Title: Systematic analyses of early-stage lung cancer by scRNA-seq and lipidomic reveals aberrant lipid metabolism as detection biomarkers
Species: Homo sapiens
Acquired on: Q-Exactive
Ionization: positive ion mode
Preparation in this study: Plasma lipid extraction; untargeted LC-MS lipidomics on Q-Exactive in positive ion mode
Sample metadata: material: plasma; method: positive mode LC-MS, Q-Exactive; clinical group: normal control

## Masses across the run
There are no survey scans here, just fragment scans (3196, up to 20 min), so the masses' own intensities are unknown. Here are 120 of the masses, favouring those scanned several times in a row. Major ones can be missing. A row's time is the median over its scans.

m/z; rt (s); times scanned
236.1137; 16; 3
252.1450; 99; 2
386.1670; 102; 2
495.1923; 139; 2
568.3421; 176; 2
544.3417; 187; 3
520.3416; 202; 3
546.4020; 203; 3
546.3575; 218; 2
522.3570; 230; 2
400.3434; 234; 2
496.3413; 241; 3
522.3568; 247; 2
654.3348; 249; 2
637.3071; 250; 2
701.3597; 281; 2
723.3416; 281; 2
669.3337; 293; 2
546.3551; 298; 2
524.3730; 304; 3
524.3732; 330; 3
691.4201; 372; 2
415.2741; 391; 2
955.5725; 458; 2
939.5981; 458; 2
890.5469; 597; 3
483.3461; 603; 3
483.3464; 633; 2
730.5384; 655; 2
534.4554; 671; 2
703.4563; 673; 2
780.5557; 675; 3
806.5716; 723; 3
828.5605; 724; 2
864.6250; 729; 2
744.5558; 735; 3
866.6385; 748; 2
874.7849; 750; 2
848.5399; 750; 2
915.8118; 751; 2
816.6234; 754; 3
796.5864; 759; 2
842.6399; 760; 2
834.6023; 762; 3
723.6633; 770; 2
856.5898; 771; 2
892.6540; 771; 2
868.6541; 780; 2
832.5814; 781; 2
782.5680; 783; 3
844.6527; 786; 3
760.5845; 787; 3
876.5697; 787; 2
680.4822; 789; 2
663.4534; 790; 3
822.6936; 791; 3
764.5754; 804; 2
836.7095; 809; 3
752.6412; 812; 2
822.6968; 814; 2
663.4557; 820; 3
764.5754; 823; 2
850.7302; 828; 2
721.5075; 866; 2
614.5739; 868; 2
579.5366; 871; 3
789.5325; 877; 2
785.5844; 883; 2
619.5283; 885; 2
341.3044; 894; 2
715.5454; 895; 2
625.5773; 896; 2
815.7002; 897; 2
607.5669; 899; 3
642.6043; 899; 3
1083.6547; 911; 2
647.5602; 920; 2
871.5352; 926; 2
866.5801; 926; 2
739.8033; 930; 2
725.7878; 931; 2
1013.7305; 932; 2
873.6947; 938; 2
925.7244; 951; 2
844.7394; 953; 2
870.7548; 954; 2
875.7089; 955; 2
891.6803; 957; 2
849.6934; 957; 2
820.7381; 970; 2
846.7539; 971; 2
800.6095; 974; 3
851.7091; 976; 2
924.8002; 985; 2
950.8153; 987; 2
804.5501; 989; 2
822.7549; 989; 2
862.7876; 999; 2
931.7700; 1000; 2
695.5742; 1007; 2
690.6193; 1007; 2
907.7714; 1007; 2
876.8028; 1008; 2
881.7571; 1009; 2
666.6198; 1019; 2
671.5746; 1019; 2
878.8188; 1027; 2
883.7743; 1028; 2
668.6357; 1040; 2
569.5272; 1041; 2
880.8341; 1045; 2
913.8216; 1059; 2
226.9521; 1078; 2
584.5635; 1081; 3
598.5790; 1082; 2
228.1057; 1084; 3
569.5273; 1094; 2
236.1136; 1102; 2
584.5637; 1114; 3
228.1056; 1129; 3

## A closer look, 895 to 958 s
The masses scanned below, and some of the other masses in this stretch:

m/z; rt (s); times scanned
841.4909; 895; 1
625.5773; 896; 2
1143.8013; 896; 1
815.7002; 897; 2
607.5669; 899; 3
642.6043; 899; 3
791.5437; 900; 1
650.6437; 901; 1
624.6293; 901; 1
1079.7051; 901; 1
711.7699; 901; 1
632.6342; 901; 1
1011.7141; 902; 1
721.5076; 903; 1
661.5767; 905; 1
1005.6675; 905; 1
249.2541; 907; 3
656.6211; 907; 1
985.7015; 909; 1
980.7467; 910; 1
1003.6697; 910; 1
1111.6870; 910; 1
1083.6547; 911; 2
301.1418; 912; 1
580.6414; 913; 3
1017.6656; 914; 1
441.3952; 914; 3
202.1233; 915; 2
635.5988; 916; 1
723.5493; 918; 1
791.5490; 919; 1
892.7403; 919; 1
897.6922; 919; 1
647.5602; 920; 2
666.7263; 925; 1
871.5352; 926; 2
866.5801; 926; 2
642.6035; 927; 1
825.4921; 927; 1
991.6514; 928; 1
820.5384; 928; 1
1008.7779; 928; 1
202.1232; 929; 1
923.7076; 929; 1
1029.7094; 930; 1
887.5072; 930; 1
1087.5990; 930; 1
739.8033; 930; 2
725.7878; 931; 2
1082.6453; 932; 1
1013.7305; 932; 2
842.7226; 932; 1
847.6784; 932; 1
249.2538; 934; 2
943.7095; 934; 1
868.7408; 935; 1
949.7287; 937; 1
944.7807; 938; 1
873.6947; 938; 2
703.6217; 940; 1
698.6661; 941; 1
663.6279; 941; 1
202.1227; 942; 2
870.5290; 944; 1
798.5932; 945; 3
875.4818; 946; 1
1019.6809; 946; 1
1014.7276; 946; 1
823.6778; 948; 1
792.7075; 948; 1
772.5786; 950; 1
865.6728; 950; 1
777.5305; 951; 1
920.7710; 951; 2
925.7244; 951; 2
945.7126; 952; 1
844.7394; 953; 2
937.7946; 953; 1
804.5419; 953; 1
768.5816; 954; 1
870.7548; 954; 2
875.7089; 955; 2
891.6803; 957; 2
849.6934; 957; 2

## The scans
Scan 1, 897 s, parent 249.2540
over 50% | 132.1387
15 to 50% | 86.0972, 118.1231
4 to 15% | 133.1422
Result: Small ions: 132.1387 C7H18NO+, 118.1231 C6H16NO+.

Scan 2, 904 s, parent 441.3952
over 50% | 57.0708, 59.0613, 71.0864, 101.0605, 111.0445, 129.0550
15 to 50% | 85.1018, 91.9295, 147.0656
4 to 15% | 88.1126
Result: Ion C27H53O4+, likely [M+H]+ of C27H52O4; structure open. Class: Fatty Acyls.
Peak assignments:
- 147.0656 C6H11O4+
- 129.0550 C6H9O3+
- 111.0445 C6H7O2+
- 101.0605 C5H9O2+
- 85.1018 C6H13+
- 71.0864 C5H11+
- 57.0708 C4H9+
Chance of each structure for C27H52O4 [M+H]+:
- CCCCCCCCCCCCCOC(=O)CCCCC(=O)OCCCCCCCC (in silico) (0.14)
- none of these (0.86)

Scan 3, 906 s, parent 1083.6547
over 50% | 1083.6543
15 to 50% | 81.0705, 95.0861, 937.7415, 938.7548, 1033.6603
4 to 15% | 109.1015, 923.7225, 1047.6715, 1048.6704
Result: Small ions: 109.1015 C8H13+, 95.0861 C7H11+, 81.0705 C6H9+.

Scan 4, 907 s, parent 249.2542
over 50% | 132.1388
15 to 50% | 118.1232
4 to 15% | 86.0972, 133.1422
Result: Small ions: 132.1388 C7H18NO+, 118.1232 C6H16NO+.

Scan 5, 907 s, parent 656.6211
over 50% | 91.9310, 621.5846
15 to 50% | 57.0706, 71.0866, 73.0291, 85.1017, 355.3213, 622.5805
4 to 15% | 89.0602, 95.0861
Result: The ion is C40H82NO5+. Class: Glycerolipids.
Peak assignments:
- 622.5805 C39H76NO4+
- 621.5846 C40H77O4+ (loss of H2O + NH3)
- 355.3213 C22H43O3+
- 95.0861 C7H11+
- 85.1017 C6H13+
- 73.0291 C3H5O2+
- 71.0866 C5H11+
- 57.0706 C4H9+

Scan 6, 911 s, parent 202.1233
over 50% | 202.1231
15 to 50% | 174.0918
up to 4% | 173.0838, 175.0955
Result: Tentatively 6-ethoxy-2,4-dimethylquinoline, CCOc1ccc2nc(C)cc(C)c2c1 (C13H15NO, [M+H]+). Class: Quinolines and derivatives.
Peak assignments:
- 202.1231 C13H16NO+ precursor
- 174.0918 C11H12NO+ (loss of C2H4)
Chance of each structure for C13H15NO [M+H]+:
- 6-ethoxy-2,4-dimethylquinoline, CCOc1ccc2nc(C)cc(C)c2c1 (0.67)
- none of these (0.33)

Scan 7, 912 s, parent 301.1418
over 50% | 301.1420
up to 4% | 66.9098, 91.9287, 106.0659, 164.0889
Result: Tentative composition C16H22NaO4+. A better scan would help confirm this.

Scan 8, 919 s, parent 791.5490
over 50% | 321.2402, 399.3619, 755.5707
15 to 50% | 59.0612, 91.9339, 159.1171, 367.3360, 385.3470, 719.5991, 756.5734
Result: Small ions: 159.1171 C12H15+, 59.0612 C2H7N2+.

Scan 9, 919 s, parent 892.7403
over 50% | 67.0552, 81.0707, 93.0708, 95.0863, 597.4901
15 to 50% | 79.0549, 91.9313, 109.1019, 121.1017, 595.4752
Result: [M+NH4]+ of TG 54:8, C57H94O6 (rule-based lipid annotation).
Peak assignments:
- 597.4901 C39H65O4+
- 595.4752 C39H63O4+
- 121.1017 C9H13+
- 109.1019 C8H13+
- 95.0863 C7H11+
- 93.0708 C7H9+
- 81.0707 C6H9+
- 79.0549 C6H7+
- 67.0552 C5H7+

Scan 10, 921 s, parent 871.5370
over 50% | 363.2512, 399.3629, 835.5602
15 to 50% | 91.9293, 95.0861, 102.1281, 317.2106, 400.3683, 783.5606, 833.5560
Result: Mass differences fit HCl to 835.5602. Small ions: 102.1281 C6H16N+, 95.0861 C7H11+.

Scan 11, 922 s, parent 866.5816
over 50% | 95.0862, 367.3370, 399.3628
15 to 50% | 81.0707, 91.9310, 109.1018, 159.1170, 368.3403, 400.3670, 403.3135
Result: Small ions: 159.1170 C12H15+, 109.1018 C8H13+, 95.0862 C7H11+, 81.0707 C6H9+.

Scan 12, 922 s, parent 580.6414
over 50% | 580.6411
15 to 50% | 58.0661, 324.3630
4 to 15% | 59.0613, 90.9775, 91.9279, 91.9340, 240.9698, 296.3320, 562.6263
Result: Tentative composition C39H82NO+.
Peak assignments:
- 580.6411 C39H82NO+ precursor
- 324.3630 C22H46N+
- 296.3320 C20H42N+
- 58.0661 C3H8N+

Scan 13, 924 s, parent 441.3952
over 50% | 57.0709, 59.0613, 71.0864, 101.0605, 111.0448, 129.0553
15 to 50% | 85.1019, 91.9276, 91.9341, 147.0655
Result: Ion C27H53O4+, likely [M+H]+ of C27H52O4; structure open. Class: Fatty Acyls.
Peak assignments:
- 147.0655 C6H11O4+
- 129.0553 C6H9O3+
- 111.0448 C6H7O2+
- 101.0605 C5H9O2+
- 85.1019 C6H13+
- 71.0864 C5H11+
- 57.0709 C4H9+
Chance of each structure for C27H52O4 [M+H]+:
- CCCCCCCCCCCCCOC(=O)CCCCC(=O)OCCCCCCCC (in silico) (0.14)
- none of these (0.86)

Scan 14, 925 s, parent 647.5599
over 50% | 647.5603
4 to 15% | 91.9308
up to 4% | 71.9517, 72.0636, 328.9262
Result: The ion is C39H76NaO5+. This ion alone may not settle the call.

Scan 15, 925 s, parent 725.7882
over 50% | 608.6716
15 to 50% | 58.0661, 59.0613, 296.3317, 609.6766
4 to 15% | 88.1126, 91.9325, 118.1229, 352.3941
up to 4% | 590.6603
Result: Small ions: 118.1229 C6H16NO+, 88.1126 C5H14N+, 59.0613 C2H7N2+, 58.0661 C3H8N+.

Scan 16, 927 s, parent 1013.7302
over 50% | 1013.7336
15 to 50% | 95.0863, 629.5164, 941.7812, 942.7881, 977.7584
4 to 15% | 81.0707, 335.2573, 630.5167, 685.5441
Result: Mass differences fit HCl to 977.7584. Small ions: 95.0863 C7H11+, 81.0707 C6H9+.

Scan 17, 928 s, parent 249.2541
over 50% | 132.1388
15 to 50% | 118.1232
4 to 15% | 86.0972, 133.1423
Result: Small ions: 132.1388 C7H18NO+, 118.1232 C6H16NO+.

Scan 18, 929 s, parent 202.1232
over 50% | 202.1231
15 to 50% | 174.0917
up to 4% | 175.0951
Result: Tentatively 6-ethoxy-2,4-dimethylquinoline, CCOc1ccc2nc(C)cc(C)c2c1 (C13H15NO, [M+H]+). Class: Quinolines and derivatives.
Peak assignments:
- 202.1231 C13H16NO+ precursor
- 174.0917 C11H12NO+ (loss of C2H4)
Chance of each structure for C13H15NO [M+H]+:
- 6-ethoxy-2,4-dimethylquinoline, CCOc1ccc2nc(C)cc(C)c2c1 (0.67)
- none of these (0.33)

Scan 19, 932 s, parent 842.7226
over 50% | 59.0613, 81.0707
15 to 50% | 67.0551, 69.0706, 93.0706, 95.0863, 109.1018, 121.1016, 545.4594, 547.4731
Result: triacylglycerol; TG 50:5; C53H92O6; [M+NH4]+.
Peak assignments:
- 547.4731 C35H63O4+
- 545.4594 C35H61O4+
- 121.1016 C9H13+
- 109.1018 C8H13+
- 95.0863 C7H11+
- 93.0706 C7H9+
- 81.0707 C6H9+
- 69.0706 C5H9+
- 67.0551 C5H7+

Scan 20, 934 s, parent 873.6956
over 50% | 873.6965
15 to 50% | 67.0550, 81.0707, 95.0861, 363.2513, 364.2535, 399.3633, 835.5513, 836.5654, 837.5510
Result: Tentative composition C55H94NaO6+.
Peak assignments:
- 873.6965 C55H94NaO6+ precursor
- 363.2513 C20H36NaO4+
- 95.0861 C7H11+
- 81.0707 C6H9+
- 67.0550 C5H7+

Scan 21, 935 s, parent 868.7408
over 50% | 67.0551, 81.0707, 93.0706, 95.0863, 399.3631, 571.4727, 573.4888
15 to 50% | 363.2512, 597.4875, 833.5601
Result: The ion is C55H98NO6+. Class: Glycerolipids.
Peak assignments:
- 597.4875 C39H65O4+
- 573.4888 C37H65O4+
- 571.4727 C37H63O4+
- 399.3631 C28H47O+
- 95.0863 C7H11+
- 93.0706 C7H9+
- 81.0707 C6H9+
- 67.0551 C5H7+

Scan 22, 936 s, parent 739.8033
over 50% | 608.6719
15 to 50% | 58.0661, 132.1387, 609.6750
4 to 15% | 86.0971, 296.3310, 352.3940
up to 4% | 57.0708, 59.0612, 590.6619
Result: Small ions: 132.1387 C7H18NO+, 86.0971 C5H12N+, 58.0661 C3H8N+.

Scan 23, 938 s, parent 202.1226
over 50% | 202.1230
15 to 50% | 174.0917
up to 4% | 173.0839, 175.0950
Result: Tentatively 6-ethoxy-2,4-dimethylquinoline, CCOc1ccc2nc(C)cc(C)c2c1 (C13H15NO, [M+H]+).
Peak assignments:
- 202.1230 C13H16NO+ precursor
- 174.0917 C11H12NO+ (loss of C2H4)
Chance of each structure for C13H15NO [M+H]+:
- 6-ethoxy-2,4-dimethylquinoline, CCOc1ccc2nc(C)cc(C)c2c1 (0.66)
- none of these (0.34)

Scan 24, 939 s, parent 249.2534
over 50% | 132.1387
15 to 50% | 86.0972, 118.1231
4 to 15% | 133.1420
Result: Small ions: 132.1387 C7H18NO+, 118.1231 C6H16NO+.

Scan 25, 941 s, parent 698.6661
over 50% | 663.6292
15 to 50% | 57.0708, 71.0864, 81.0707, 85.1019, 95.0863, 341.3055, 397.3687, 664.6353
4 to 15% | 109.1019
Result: Lipid: DG 18:0_22:0 (C43H84O5, [M+NH4]+).
Peak assignments:
- 663.6292 C43H83O4+ (loss of H2O + NH3)
- 397.3687 C25H49O3+
- 341.3055 C21H41O3+
- 109.1019 C8H13+
- 95.0863 C7H11+
- 85.1019 C6H13+
- 81.0707 C6H9+
- 71.0864 C5H11+
- 57.0708 C4H9+

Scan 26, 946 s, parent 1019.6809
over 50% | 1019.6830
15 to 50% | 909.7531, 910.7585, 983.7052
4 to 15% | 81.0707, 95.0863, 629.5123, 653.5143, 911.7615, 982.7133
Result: Mass differences fit HCl to 983.7052. Small ions: 95.0863 C7H11+, 81.0707 C6H9+.

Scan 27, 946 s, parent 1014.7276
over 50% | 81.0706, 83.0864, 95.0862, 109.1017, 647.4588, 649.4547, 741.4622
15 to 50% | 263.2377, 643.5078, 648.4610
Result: Small ions: 109.1017 C8H13+, 95.0862 C7H11+, 83.0864 C6H11+, 81.0706 C6H9+.

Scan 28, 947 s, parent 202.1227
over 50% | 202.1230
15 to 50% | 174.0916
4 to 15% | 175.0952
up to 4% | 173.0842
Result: Tentatively 6-ethoxy-2,4-dimethylquinoline, CCOc1ccc2nc(C)cc(C)c2c1 (C13H15NO, [M+H]+).
Peak assignments:
- 202.1230 C13H16NO+ precursor
- 174.0916 C11H12NO+ (loss of C2H4)
Chance of each structure for C13H15NO [M+H]+:
- 6-ethoxy-2,4-dimethylquinoline, CCOc1ccc2nc(C)cc(C)c2c1 (0.66)
- none of these (0.34)

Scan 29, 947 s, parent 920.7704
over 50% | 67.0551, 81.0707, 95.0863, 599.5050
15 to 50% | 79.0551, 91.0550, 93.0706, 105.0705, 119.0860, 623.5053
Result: [M+NH4]+ of TG 56:8, C59H98O6 (rule-based lipid annotation).
Peak assignments:
- 623.5053 C41H67O4+
- 599.5050 C39H67O4+
- 119.0860 C9H11+
- 105.0705 C8H9+
- 95.0863 C7H11+
- 93.0706 C7H9+
- 91.0550 C7H7+
- 81.0707 C6H9+
- 79.0551 C6H7+
- 67.0551 C5H7+

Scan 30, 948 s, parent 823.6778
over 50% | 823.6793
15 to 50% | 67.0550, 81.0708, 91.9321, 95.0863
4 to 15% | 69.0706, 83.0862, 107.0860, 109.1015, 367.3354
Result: Tentative composition C51H92NaO6+.
Peak assignments:
- 823.6793 C51H92NaO6+ precursor
- 109.1015 C8H13+
- 107.0860 C8H11+
- 95.0863 C7H11+
- 83.0862 C6H11+
- 81.0708 C6H9+
- 69.0706 C5H9+
- 67.0550 C5H7+

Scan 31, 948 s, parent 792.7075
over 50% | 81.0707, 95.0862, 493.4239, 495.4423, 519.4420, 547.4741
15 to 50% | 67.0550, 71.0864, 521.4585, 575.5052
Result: triacylglycerol; TG 46:2; C49H90O6; [M+NH4]+.
Peak assignments:
- 575.5052 C37H67O4+
- 547.4741 C35H63O4+
- 521.4585 C33H61O4+
- 519.4420 C33H59O4+
- 495.4423 C31H59O4+
- 95.0862 C7H11+
- 81.0707 C6H9+
- 71.0864 C5H11+
- 67.0550 C5H7+

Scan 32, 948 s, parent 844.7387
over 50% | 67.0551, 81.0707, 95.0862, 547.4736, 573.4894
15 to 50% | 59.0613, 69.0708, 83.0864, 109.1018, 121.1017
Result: The ion is C53H98NO6+. Class: Glycerolipids.
Peak assignments:
- 573.4894 C37H65O4+
- 547.4736 C35H63O4+
- 121.1017 C9H13+
- 109.1018 C8H13+
- 95.0862 C7H11+
- 83.0864 C6H11+
- 81.0707 C6H9+
- 69.0708 C5H9+
- 67.0551 C5H7+

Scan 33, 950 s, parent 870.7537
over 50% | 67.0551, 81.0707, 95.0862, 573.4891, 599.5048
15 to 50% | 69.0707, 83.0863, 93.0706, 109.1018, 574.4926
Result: [M+NH4]+ of TG 52:5, C55H96O6 (rule-based lipid annotation). Only the total of carbons and double bonds is known.
Peak assignments:
- 599.5048 C39H67O4+
- 573.4891 C37H65O4+
- 109.1018 C8H13+
- 95.0862 C7H11+
- 93.0706 C7H9+
- 83.0863 C6H11+
- 81.0707 C6H9+
- 69.0707 C5H9+
- 67.0551 C5H7+

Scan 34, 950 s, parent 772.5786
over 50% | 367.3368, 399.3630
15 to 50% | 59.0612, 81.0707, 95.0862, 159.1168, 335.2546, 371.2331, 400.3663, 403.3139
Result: Small ions: 159.1168 C12H15+, 95.0862 C7H11+, 81.0707 C6H9+, 59.0612 C2H7N2+.

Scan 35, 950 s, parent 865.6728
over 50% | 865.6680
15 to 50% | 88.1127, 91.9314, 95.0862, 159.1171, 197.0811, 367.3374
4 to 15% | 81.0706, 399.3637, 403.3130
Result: Tentative composition C53H94KO6+.
Peak assignments:
- 865.6680 C53H94KO6+ precursor
- 399.3637 C28H47O+
- 367.3374 C27H43+
- 197.0811 C10H13O4+
- 159.1171 C12H15+
- 95.0862 C7H11+
- 81.0706 C6H9+

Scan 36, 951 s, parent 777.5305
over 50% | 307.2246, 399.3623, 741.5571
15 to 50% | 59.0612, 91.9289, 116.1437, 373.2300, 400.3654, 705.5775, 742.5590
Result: Mass differences fit HCl to 741.5571. Small ions: 116.1437 C7H18N+, 59.0612 C2H7N2+.

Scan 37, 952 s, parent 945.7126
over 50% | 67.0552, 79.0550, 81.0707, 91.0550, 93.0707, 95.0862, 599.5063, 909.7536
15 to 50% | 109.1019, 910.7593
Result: Small ions: 109.1019 C8H13+, 95.0862 C7H11+, 93.0707 C7H9+, 91.0550 C7H7+, 81.0707 C6H9+, 79.0550 C6H7+, 67.0552 C5H7+. Commonly read as 91.0550 (benzyl or tropylium), though other structures fit.

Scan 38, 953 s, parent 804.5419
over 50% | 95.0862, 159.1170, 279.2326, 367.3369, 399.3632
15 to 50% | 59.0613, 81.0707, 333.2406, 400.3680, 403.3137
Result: Small ions: 159.1170 C12H15+, 95.0862 C7H11+, 81.0707 C6H9+, 59.0613 C2H7N2+.

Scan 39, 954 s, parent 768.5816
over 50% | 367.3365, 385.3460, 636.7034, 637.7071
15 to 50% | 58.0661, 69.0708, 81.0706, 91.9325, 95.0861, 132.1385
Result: Small ions: 132.1385 C7H18NO+, 95.0861 C7H11+, 81.0706 C6H9+, 69.0708 C5H9+, 58.0661 C3H8N+.

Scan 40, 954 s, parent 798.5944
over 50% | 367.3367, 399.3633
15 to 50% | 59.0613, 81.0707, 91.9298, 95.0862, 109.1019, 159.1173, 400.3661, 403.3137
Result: Small ions: 159.1173 C12H15+, 109.1019 C8H13+, 95.0862 C7H11+, 81.0707 C6H9+, 59.0613 C2H7N2+.

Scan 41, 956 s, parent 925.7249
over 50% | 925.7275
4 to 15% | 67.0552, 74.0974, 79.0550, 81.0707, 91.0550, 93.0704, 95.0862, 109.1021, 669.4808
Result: Comes out with scan 29, and the two masses fit one molecule, C59H98O6, as [M+NH4]+ there and [M+Na]+ here. So this ion is probably C59H98NaO6+.
Peak assignments:
- 925.7275 C59H98NaO6+ precursor
- 109.1021 C8H13+
- 95.0862 C7H11+
- 93.0704 C7H9+
- 91.0550 C7H7+
- 81.0707 C6H9+
- 79.0550 C6H7+
- 67.0552 C5H7+

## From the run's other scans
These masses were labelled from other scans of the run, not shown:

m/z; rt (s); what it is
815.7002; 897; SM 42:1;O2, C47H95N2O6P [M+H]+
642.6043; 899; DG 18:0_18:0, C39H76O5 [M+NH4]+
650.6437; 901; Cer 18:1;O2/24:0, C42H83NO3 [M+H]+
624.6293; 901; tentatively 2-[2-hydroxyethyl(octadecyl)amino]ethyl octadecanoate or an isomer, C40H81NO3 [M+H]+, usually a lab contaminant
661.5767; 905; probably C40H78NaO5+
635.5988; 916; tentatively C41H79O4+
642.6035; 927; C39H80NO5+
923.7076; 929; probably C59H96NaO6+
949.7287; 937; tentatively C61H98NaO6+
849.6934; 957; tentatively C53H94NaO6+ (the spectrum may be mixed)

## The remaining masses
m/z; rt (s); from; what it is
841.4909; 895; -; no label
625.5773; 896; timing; probably [M+H]+ of the molecule that gives 642.6043 (DG 18:0_18:0)
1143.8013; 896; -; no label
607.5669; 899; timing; probably [M+H-H2O]+ of the molecule that gives 642.6043 (DG 18:0_18:0)
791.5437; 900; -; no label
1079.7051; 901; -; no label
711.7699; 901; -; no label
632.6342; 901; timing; probably [M+H-H2O]+ of the molecule that gives 650.6437 (Cer 18:1;O2/24:0)
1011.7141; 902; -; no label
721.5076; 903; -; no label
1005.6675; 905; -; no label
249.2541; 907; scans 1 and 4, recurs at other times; no label (perhaps background, or a peak's tail)
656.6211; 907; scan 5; C40H82NO5+
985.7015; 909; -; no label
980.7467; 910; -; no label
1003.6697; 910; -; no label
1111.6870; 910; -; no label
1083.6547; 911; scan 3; no label
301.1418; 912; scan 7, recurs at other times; tentatively C16H22NaO4+ (perhaps background, or a peak's tail)
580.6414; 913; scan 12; tentatively C39H82NO+
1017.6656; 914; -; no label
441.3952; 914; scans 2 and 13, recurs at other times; probably C27H52O4 [M+H]+ (perhaps background, or a peak's tail)
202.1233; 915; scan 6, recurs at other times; tentatively 6-ethoxy-2,4-dimethylquinoline, C13H15NO [M+H]+ (perhaps background, or a peak's tail)
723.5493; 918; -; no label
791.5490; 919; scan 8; no label
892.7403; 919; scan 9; TG 54:8, C57H94O6 [M+NH4]+
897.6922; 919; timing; probably [M+Na]+ of the molecule that gives 892.7403 (TG 54:8)
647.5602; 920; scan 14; probably C39H76NaO5+
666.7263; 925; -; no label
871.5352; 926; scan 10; no label
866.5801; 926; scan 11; no label
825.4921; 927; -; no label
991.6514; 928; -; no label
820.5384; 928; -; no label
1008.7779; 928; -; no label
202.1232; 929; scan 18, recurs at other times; tentatively 6-ethoxy-2,4-dimethylquinoline, C13H15NO [M+H]+ (perhaps background, or a peak's tail)
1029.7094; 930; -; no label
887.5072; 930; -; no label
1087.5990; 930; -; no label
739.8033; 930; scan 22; no label
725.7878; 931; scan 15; no label
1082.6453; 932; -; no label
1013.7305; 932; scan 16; no label
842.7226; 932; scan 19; TG 50:5, C53H92O6 [M+NH4]+
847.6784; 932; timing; probably [M+Na]+ of the molecule that gives 842.7226 (TG 50:5)
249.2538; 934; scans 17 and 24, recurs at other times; no label (perhaps background, or a peak's tail)
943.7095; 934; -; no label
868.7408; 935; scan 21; C55H98NO6+
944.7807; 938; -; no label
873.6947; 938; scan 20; tentatively C55H94NaO6+
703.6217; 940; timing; probably [M+Na]+ of the molecule that gives 698.6661 (DG 18:0_22:0)
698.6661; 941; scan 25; DG 18:0_22:0, C43H84O5 [M+NH4]+
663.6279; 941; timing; probably [M+H-H2O]+ of the molecule that gives 698.6661 (DG 18:0_22:0)
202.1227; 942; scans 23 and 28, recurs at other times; tentatively 6-ethoxy-2,4-dimethylquinoline, C13H15NO [M+H]+ (perhaps background, or a peak's tail)
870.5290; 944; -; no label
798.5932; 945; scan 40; no label
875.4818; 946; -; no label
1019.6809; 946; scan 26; no label
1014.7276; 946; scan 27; no label
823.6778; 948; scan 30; tentatively C51H92NaO6+
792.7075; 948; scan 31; TG 46:2, C49H90O6 [M+NH4]+
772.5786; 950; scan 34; no label
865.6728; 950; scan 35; tentatively C53H94KO6+
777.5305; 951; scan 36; no label
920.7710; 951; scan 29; TG 56:8, C59H98O6 [M+NH4]+
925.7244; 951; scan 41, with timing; probably [M+Na]+ of the molecule that gives 920.7710 (TG 56:8)
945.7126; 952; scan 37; no label
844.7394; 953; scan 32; C53H98NO6+
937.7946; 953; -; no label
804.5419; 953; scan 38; no label
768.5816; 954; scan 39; no label
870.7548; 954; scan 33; TG 52:5, C55H96O6 [M+NH4]+
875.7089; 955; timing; probably [M+Na]+ of the molecule that gives 870.7548 (TG 52:5)
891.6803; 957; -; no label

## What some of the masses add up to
- At 899 s, 3 masses probably come from one molecule, DG 18:0_18:0 (C39H76O5): 642.6043 [M+NH4]+, 625.5773 [M+H]+ and 607.5669 [M+H-H2O]+.
- At 901 s, 2 masses probably come from one molecule, Cer 18:1;O2/24:0 (C42H83NO3): 650.6437 [M+H]+ and 632.6342 [M+H-H2O]+.
- At 919 s, 2 masses probably come from one molecule, TG 54:8 (C57H94O6): 892.7403 [M+NH4]+ and 897.6922 [M+Na]+.
- At 932 s, 2 masses probably come from one molecule, TG 50:5 (C53H92O6): 842.7226 [M+NH4]+ and 847.6784 [M+Na]+.
- At 941 s, 3 masses probably come from one molecule, DG 18:0_22:0 (C43H84O5): 698.6661 [M+NH4]+, 703.6217 [M+Na]+ and 663.6279 [M+H-H2O]+.
- At 951 s, 2 masses probably come from one molecule, TG 56:8 (C59H98O6): 920.7710 [M+NH4]+ and 925.7244 [M+Na]+.
- At 954 s, 2 masses probably come from one molecule, TG 52:5 (C55H96O6): 870.7548 [M+NH4]+ and 875.7089 [M+Na]+.